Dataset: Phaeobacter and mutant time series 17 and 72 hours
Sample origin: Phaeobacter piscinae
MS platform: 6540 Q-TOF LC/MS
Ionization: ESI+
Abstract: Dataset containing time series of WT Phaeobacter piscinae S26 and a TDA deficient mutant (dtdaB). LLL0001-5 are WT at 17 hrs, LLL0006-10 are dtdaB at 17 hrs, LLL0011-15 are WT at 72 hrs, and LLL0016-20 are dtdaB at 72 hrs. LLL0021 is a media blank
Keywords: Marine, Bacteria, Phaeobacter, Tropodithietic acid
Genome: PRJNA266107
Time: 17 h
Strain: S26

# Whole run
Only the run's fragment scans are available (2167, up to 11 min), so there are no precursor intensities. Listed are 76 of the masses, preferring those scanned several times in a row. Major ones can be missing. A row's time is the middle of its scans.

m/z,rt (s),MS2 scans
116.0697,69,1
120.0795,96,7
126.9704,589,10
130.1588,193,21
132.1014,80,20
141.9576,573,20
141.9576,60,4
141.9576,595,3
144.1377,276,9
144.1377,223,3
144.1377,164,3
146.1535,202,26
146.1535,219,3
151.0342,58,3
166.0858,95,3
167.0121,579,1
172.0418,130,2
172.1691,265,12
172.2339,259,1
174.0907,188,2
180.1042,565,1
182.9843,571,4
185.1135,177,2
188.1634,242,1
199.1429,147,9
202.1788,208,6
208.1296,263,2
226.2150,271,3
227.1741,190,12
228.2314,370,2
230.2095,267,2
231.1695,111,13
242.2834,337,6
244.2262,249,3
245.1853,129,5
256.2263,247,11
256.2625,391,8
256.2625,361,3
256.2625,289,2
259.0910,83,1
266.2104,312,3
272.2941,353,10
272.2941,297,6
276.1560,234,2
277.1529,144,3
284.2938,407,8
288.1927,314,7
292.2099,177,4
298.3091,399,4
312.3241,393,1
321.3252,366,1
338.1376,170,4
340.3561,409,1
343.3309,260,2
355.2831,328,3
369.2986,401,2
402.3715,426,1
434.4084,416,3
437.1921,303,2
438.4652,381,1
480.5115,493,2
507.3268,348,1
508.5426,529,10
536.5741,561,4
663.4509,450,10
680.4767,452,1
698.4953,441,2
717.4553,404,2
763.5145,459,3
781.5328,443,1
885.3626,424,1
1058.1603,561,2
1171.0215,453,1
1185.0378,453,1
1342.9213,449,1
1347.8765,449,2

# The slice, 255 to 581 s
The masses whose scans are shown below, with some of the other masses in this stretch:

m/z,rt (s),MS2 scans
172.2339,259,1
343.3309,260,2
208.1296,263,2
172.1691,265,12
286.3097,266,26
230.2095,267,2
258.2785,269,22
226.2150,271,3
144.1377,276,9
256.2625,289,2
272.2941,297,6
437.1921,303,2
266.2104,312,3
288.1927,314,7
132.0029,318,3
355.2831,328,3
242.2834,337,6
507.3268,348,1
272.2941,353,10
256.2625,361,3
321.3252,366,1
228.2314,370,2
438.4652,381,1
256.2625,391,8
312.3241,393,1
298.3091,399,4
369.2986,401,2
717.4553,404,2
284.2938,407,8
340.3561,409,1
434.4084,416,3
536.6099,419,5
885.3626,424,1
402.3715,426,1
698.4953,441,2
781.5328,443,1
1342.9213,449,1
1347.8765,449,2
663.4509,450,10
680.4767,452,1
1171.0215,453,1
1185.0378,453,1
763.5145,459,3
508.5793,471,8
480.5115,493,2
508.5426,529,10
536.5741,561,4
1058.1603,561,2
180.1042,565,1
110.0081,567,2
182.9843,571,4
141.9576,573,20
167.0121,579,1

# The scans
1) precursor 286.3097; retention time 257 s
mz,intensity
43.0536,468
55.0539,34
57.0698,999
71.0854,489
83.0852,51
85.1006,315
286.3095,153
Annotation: Composition C18H40NO+; not identified further. Confidence 0.99.
Assigned peaks:
43.0536 = C3H7+
57.0698 = C4H9+
71.0854 = C5H11+
83.0852 = C6H11+
85.1006 = C6H13+
286.3095 = precursor

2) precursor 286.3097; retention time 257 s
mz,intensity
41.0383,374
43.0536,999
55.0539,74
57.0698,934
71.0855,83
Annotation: Composition C18H40NO+; not identified further. Confidence 0.93.
Assigned peaks:
41.0383 = C3H5+
43.0536 = C3H7+
55.0539 = C4H7+
57.0698 = C4H9+
71.0855 = C5H11+

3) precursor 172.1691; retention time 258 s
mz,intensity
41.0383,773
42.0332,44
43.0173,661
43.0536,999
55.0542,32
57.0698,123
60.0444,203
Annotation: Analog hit: N-Octyl-2-pyrrolidone | CCCCCCCCN1CCCC1=O | [M+H]+ | delta -26.0157 | -C2H2. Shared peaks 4, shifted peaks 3. Formula C10H21NO, [M+H]+. Likely change: C2H2 fewer. The formula is firmer than the structure.
Assigned peaks:
41.0383 = C3H5+ (loss of C7H17NO)
42.0332 = C2H4N+ (loss of C8H18O)
43.0173 = C2H3O+ (loss of C8H19N)
43.0536 = C3H7+ (loss of C7H15NO)
55.0542 = C4H7+ (loss of C6H15NO)
57.0698 = C4H9+ (loss of C6H13NO)
60.0444 = C2H6NO+ (loss of C8H16)

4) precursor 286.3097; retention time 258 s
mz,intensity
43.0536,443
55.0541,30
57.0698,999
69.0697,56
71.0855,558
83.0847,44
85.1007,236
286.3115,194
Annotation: Composition C18H40NO+; not identified further. Confidence 1.00.
Assigned peaks:
43.0536 = C3H7+
57.0698 = C4H9+
69.0697 = C5H9+
71.0855 = C5H11+
83.0847 = C6H11+
85.1007 = C6H13+
286.3115 = precursor

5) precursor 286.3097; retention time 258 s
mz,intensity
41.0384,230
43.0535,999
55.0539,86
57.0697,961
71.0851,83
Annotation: Composition C18H40NO+; not identified further. Confidence 0.93.
Assigned peaks:
41.0384 = C3H5+
43.0535 = C3H7+
55.0539 = C4H7+
57.0697 = C4H9+
71.0851 = C5H11+

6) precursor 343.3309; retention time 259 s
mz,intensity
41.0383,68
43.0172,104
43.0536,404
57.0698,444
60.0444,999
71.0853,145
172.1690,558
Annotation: Elutes with scan 3, and together they fit one molecule, C10H21NO, as [M+H]+ there and [2M+H]+ here. The ion is then C20H43N2O2+.
Assigned peaks:
41.0383 = C3H5+
43.0172 = C2H3O+
43.0536 = C3H7+
57.0698 = C4H9+
60.0444 = C2H6NO+
71.0853 = C5H11+
172.1690 = C10H22NO+ (loss of C10H21NO)

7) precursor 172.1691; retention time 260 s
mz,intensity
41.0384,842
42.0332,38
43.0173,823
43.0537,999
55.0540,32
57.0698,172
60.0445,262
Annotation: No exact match. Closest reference: N-Octyl-2-pyrrolidone, CCCCCCCCN1CCCC1=O ([M+H]+ 198.1852), shifted by -26.0157 (-C2H2). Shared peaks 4, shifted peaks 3. So [M+H]+ of C10H21NO. Most simply C2H2 fewer, position undetermined. The formula is firmer than the structure.
Assigned peaks:
41.0384 = C3H5+ (loss of C7H17NO)
42.0332 = C2H4N+ (loss of C8H18O)
43.0173 = C2H3O+ (loss of C8H19N)
43.0537 = C3H7+ (loss of C7H15NO)
55.0540 = C4H7+ (loss of C6H15NO)
57.0698 = C4H9+ (loss of C6H13NO)
60.0445 = C2H6NO+ (loss of C8H16)

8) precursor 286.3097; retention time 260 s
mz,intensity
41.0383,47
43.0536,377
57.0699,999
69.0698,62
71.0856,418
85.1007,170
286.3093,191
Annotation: Composition C18H40NO+; not identified further. Confidence 1.00.
Assigned peaks:
41.0383 = C3H5+
43.0536 = C3H7+
57.0699 = C4H9+
69.0698 = C5H9+
71.0856 = C5H11+
85.1007 = C6H13+
286.3093 = precursor

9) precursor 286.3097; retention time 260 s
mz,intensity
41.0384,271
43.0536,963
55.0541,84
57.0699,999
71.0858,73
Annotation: Composition C18H40NO+; not identified further. Confidence 0.93.
Assigned peaks:
41.0384 = C3H5+
43.0536 = C3H7+
55.0541 = C4H7+
57.0699 = C4H9+
71.0858 = C5H11+

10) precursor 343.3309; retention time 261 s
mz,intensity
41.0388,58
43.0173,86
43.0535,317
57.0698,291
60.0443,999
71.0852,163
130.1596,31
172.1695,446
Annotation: Comes out with scan 3, and together they fit one molecule, C10H21NO, as [M+H]+ there and [2M+H]+ here. So this ion is probably C20H43N2O2+.
Assigned peaks:
41.0388 = C3H5+
43.0173 = C2H3O+
43.0535 = C3H7+
57.0698 = C4H9+
60.0443 = C2H6NO+
71.0852 = C5H11+
172.1695 = C10H22NO+ (loss of C10H21NO)

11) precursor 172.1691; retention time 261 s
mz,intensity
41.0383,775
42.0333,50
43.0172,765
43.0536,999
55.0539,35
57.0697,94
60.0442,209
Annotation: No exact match. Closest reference: N-Octyl-2-pyrrolidone, CCCCCCCCN1CCCC1=O ([M+H]+ 198.1852), shifted by -26.0157 (-C2H2). 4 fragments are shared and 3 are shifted. Formula C10H21NO, [M+H]+. Suggests C2H2 fewer. The link is tentative.
Assigned peaks:
41.0383 = C3H5+ (loss of C7H17NO)
42.0333 = C2H4N+ (loss of C8H18O)
43.0172 = C2H3O+ (loss of C8H19N)
43.0536 = C3H7+ (loss of C7H15NO)
55.0539 = C4H7+ (loss of C6H15NO)
57.0697 = C4H9+ (loss of C6H13NO)
60.0442 = C2H6NO+ (loss of C8H16)

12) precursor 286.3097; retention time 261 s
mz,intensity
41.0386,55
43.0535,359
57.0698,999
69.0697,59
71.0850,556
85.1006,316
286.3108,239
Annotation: Composition C18H40NO+; not identified further. Confidence 1.00.
Assigned peaks:
41.0386 = C3H5+
43.0535 = C3H7+
57.0698 = C4H9+
69.0697 = C5H9+
71.0850 = C5H11+
85.1006 = C6H13+
286.3108 = precursor

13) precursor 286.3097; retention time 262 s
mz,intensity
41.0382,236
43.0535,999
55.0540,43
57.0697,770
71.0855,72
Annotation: Composition C18H40NO+; not identified further. Confidence 0.93.
Assigned peaks:
41.0382 = C3H5+
43.0535 = C3H7+
55.0540 = C4H7+
57.0697 = C4H9+
71.0855 = C5H11+

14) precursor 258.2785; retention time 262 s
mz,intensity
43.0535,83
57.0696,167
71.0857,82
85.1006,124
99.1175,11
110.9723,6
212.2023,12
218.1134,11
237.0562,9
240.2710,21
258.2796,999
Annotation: Composition C16H36NO+; not identified further. Confidence 0.99.
Assigned peaks:
43.0535 = C3H7+
57.0696 = C4H9+
71.0857 = C5H11+ (loss of C11H25NO)
85.1006 = C6H13+ (loss of C10H23NO)
99.1175 = C7H15+ (loss of C9H21NO)
258.2796 = precursor

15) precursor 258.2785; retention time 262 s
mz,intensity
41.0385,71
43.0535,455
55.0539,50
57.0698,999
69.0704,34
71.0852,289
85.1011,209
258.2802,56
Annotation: Composition C16H36NO+; not identified further. Confidence 0.99.
Assigned peaks:
41.0385 = C3H5+
43.0535 = C3H7+
55.0539 = C4H7+
57.0698 = C4H9+
71.0852 = C5H11+ (loss of C11H25NO)
85.1011 = C6H13+ (loss of C10H23NO)
258.2802 = precursor

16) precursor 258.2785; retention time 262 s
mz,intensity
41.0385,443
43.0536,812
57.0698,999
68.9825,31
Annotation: Composition C16H36NO+; not identified further. Confidence 0.96.
Assigned peaks:
41.0385 = C3H5+
43.0536 = C3H7+
57.0698 = C4H9+

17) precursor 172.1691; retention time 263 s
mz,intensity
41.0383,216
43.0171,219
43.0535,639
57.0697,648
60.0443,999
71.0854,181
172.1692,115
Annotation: Ion C10H22NO+, likely [M+H]+ of C10H21NO; structure open. Confidence 0.99.
Assigned peaks:
41.0383 = C3H5+ (loss of C7H17NO)
43.0171 = C2H3O+ (loss of C8H19N)
43.0535 = C3H7+ (loss of C7H15NO)
57.0697 = C4H9+ (loss of C6H13NO)
60.0443 = C2H6NO+ (loss of C8H16)
71.0854 = C5H11+ (loss of C5H11NO)
172.1692 = precursor
Structure candidates for C10H21NO [M+H]+, most likely first:
N-octylacetamide, CCCCCCCCNC(C)=O, p=0.33
N-(6-methylheptyl)acetamide, CC(=O)NCCCCCC(C)C, p=0.04
other, p=0.63

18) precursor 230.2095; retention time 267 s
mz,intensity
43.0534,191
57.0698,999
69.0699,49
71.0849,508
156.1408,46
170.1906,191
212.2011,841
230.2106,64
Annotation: Ion C13H28NO2+, likely [M+H]+ of C13H27NO2; structure open. Confidence 0.99.
Assigned peaks:
43.0534 = C3H7+ (loss of C10H21NO2)
57.0698 = C4H9+ (loss of C9H19NO2)
69.0699 = C5H9+ (loss of C8H19NO2)
71.0849 = C5H11+ (loss of C8H17NO2)
170.1906 = C11H24N+ (loss of C2H4O2)
212.2011 = C13H26NO+ (loss of H2O)
230.2106 = precursor

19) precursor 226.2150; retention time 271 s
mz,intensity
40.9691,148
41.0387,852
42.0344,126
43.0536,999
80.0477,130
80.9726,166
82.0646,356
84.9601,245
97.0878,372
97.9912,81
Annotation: Ion C14H28NO+, likely [M+H]+ of C14H27NO; structure open. This scan alone may not settle the call. Confidence 0.75.
Assigned peaks:
41.0387 = C3H5+ (loss of C11H23NO)
42.0344 = C2H4N+ (loss of C12H24O)
43.0536 = C3H7+ (loss of C11H21NO)
82.0646 = C5H8N+ (loss of C9H20O)

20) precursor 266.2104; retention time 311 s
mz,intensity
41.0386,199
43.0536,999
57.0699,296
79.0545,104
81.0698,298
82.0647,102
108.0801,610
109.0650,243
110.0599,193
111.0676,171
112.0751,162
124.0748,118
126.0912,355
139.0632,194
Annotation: Ion C16H28NO2+, likely [M+H]+ of C16H27NO2; structure open. Confidence 0.97.
Assigned peaks:
41.0386 = C3H5+
43.0536 = C3H7+
57.0699 = C4H9+
79.0545 = C6H7+ (loss of C10H21NO2)
81.0698 = C6H9+ (loss of C10H19NO2)
82.0647 = C5H8N+ (loss of C11H20O2)
108.0801 = C7H10N+ (loss of C9H18O2)
109.0650 = C7H9O+ (loss of C9H19NO)
110.0599 = C6H8NO+ (loss of C10H20O)
112.0751 = C6H10NO+ (loss of C10H18O)
124.0748 = C7H10NO+ (loss of C9H18O)
126.0912 = C7H12NO+ (loss of C9H16O)
139.0632 = C7H9NO2+•

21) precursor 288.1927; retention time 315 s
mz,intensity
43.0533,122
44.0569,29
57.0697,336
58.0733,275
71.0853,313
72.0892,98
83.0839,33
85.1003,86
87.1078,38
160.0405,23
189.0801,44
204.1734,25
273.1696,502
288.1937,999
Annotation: Appears at about the same time as scan 20, and together they fit one molecule, C16H27NO2, as [M+H]+ there and [M+Na]+ here. So this ion is probably C16H27NNaO2+.
Assigned peaks:
43.0533 = C3H7+
57.0697 = C4H9+
71.0853 = C5H11+
85.1003 = C6H13+
273.1696 = C15H24NNaO2+•
288.1937 = precursor

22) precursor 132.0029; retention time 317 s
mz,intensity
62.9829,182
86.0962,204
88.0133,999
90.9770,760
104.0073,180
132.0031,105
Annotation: Likely inorganic or metal-containing ion. This scan alone may not settle the call. Confidence 0.78.

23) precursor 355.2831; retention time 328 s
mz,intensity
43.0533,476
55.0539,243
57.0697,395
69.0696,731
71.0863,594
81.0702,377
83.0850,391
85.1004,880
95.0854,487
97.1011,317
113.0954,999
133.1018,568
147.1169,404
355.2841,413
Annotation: Ion C21H39O4+, likely [M+H]+ of C21H38O4; structure open. Confidence 0.86.
Assigned peaks:
43.0533 = C3H7+
55.0539 = C4H7+
57.0697 = C4H9+
69.0696 = C5H9+
71.0863 = C5H11+
81.0702 = C6H9+
83.0850 = C6H11+
85.1004 = C6H13+
95.0854 = C7H11+
97.1011 = C7H13+
113.0954 = C7H13O+
133.1018 = C10H13+
147.1169 = C11H15+
355.2841 = precursor

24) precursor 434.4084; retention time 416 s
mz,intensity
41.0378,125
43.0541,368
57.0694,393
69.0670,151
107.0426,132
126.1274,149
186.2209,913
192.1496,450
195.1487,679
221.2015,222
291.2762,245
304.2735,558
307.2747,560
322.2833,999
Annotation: Ion C27H52N3O+, likely [M+H]+ of C27H51N3O; structure open. Confidence 0.78.
Assigned peaks:
41.0378 = C3H5+
43.0541 = C3H7+
57.0694 = C4H9+
126.1274 = C8H16N+
186.2209 = C12H28N+
192.1496 = C11H18N3+
195.1487 = C11H19N2O+
221.2015 = C14H25N2+
304.2735 = C19H34N3+ (loss of C8H18O)
307.2747 = C19H35N2O+ (loss of C8H17N)
322.2833 = C19H36N3O+ (loss of C8H16)

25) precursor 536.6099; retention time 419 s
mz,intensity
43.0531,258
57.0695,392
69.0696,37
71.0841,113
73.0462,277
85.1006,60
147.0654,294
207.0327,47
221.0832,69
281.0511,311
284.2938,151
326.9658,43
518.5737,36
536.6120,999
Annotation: Ion formula probably C37H78N+.

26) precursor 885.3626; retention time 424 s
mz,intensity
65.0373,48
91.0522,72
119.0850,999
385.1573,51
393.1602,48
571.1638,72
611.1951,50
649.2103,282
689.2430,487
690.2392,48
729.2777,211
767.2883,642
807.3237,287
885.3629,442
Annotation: Tentatively CC(C)(c1ccccc1)c1ccc(OP2(=O)OCC3(CO2)COP(=O)(Oc2ccc(C(C)(C)c4ccccc4)cc2C(C)(C)c2ccccc2)OC3)c(C(C)(C)c2ccccc2)c1 (C53H58O8P2, [M+H]+). Confidence 0.52.
Assigned peaks:
119.0850 = C9H11+
729.2777 = C41H47O8P2+ (loss of C12H12)
807.3237 = C47H53O8P2+ (loss of C6H6)
885.3629 = precursor
Structure candidates for C53H58O8P2 [M+H]+, most likely first:
CC(C)(c1ccccc1)c1ccc(OP2(=O)OCC3(CO2)COP(=O)(Oc2ccc(C(C)(C)c4ccccc4)cc2C(C)(C)c2ccccc2)OC3)c(C(C)(C)c2ccccc2)c1, p=0.52
other, p=0.48

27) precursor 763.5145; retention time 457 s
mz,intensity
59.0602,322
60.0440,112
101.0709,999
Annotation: By mass alone: 101.0709 C4H9N2O+, 60.0440 C2H6NO+, 59.0602 C2H7N2+.

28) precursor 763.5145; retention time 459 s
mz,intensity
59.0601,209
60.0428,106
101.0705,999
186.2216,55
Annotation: By mass alone: 101.0705 C4H9N2O+, 59.0601 C2H7N2+.

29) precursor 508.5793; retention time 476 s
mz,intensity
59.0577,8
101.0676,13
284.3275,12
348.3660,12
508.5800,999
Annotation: Ion formula probably C35H74N+.

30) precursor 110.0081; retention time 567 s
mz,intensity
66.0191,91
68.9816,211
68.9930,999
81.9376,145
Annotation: Ion formula probably CH4NO5+. Much of the strong signal is not assigned to this ion.

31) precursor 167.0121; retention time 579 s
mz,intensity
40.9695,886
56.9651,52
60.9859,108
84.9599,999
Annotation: Likely inorganic or metal-containing ion. Confidence 0.80.

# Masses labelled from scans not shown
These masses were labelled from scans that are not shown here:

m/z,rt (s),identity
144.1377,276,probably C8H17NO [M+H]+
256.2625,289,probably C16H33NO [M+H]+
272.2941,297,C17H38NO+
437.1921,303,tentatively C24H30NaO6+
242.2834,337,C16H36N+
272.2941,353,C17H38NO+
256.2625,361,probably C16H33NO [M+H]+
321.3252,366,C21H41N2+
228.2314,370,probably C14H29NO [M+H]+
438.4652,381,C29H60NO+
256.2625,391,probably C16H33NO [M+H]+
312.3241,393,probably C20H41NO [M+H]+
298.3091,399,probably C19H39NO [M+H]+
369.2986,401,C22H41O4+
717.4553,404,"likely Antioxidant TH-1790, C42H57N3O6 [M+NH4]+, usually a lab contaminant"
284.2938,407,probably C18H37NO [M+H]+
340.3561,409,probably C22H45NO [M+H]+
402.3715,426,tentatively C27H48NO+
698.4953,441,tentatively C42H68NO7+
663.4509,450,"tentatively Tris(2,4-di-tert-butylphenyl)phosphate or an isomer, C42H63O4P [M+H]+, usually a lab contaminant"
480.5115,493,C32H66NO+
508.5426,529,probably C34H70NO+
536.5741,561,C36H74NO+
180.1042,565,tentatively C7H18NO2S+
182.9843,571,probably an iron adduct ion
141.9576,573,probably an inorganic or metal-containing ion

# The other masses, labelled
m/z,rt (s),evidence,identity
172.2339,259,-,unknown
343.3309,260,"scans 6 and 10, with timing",probably [2M+H]+ of the molecule that gives 172.1691 (C10H21NO)
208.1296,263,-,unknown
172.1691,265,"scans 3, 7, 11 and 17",probably C10H21NO [M+H]+
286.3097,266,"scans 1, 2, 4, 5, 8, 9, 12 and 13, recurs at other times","C18H40NO+ (perhaps background, or a peak's tail)"
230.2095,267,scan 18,probably C13H27NO2 [M+H]+
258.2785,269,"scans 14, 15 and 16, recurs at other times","C16H36NO+ (perhaps background, or a peak's tail)"
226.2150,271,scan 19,probably C14H27NO [M+H]+
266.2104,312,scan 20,probably C16H27NO2 [M+H]+
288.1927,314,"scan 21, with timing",probably [M+Na]+ of the molecule that gives 266.2104 (C16H27NO2)
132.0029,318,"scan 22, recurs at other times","probably an inorganic or metal-containing ion (perhaps background, or a peak's tail)"
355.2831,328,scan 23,probably C21H38O4 [M+H]+
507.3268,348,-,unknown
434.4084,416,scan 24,probably C27H51N3O [M+H]+
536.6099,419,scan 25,tentatively C37H78N+
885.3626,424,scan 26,"tentatively CC(C)(c1ccccc1)c1ccc(OP2(=O)OCC3(CO2)COP(=O)(Oc2ccc(C(C)(C)c4ccccc4)cc2C(C)(C)c2ccccc2)OC3)c(C(C)(C)c2ccccc2)c1, C53H58O8P2 [M+H]+, usually a lab contaminant"
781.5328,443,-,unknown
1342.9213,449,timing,"probably [2M+NH4]+ of the molecule that gives 663.4509 (tentatively Tris(2,4-di-tert-butylphenyl)phosphate or an isomer), usually a lab contaminant"
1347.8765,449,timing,"probably [2M+Na]+ of the molecule that gives 663.4509 (tentatively Tris(2,4-di-tert-butylphenyl)phosphate or an isomer), usually a lab contaminant"
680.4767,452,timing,"probably [M+NH4]+ of the molecule that gives 663.4509 (tentatively Tris(2,4-di-tert-butylphenyl)phosphate or an isomer), usually a lab contaminant"
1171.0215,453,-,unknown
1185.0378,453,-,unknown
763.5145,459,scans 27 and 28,unknown
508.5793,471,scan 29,tentatively C35H74N+
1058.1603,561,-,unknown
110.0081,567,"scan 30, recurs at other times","tentatively CH4NO5+ (the spectrum may be mixed) (perhaps background, or a peak's tail)"
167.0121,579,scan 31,probably an inorganic or metal-containing ion

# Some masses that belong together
- At 265 s, 2 masses probably come from one molecule, C10H21NO: 172.1691 [M+H]+ and 343.3309 [2M+H]+.
- At 312 s, 2 masses probably come from one molecule, C16H27NO2: 266.2104 [M+H]+ and 288.1927 [M+Na]+.
- At 450 s, 4 masses probably come from one molecule, tentatively Tris(2,4-di-tert-butylphenyl)phosphate or an isomer (C42H63O4P), usually a lab contaminant: 663.4509 [M+H]+, 680.4767 [M+NH4]+, 1347.8765 [2M+Na]+ and 1342.9213 [2M+NH4]+.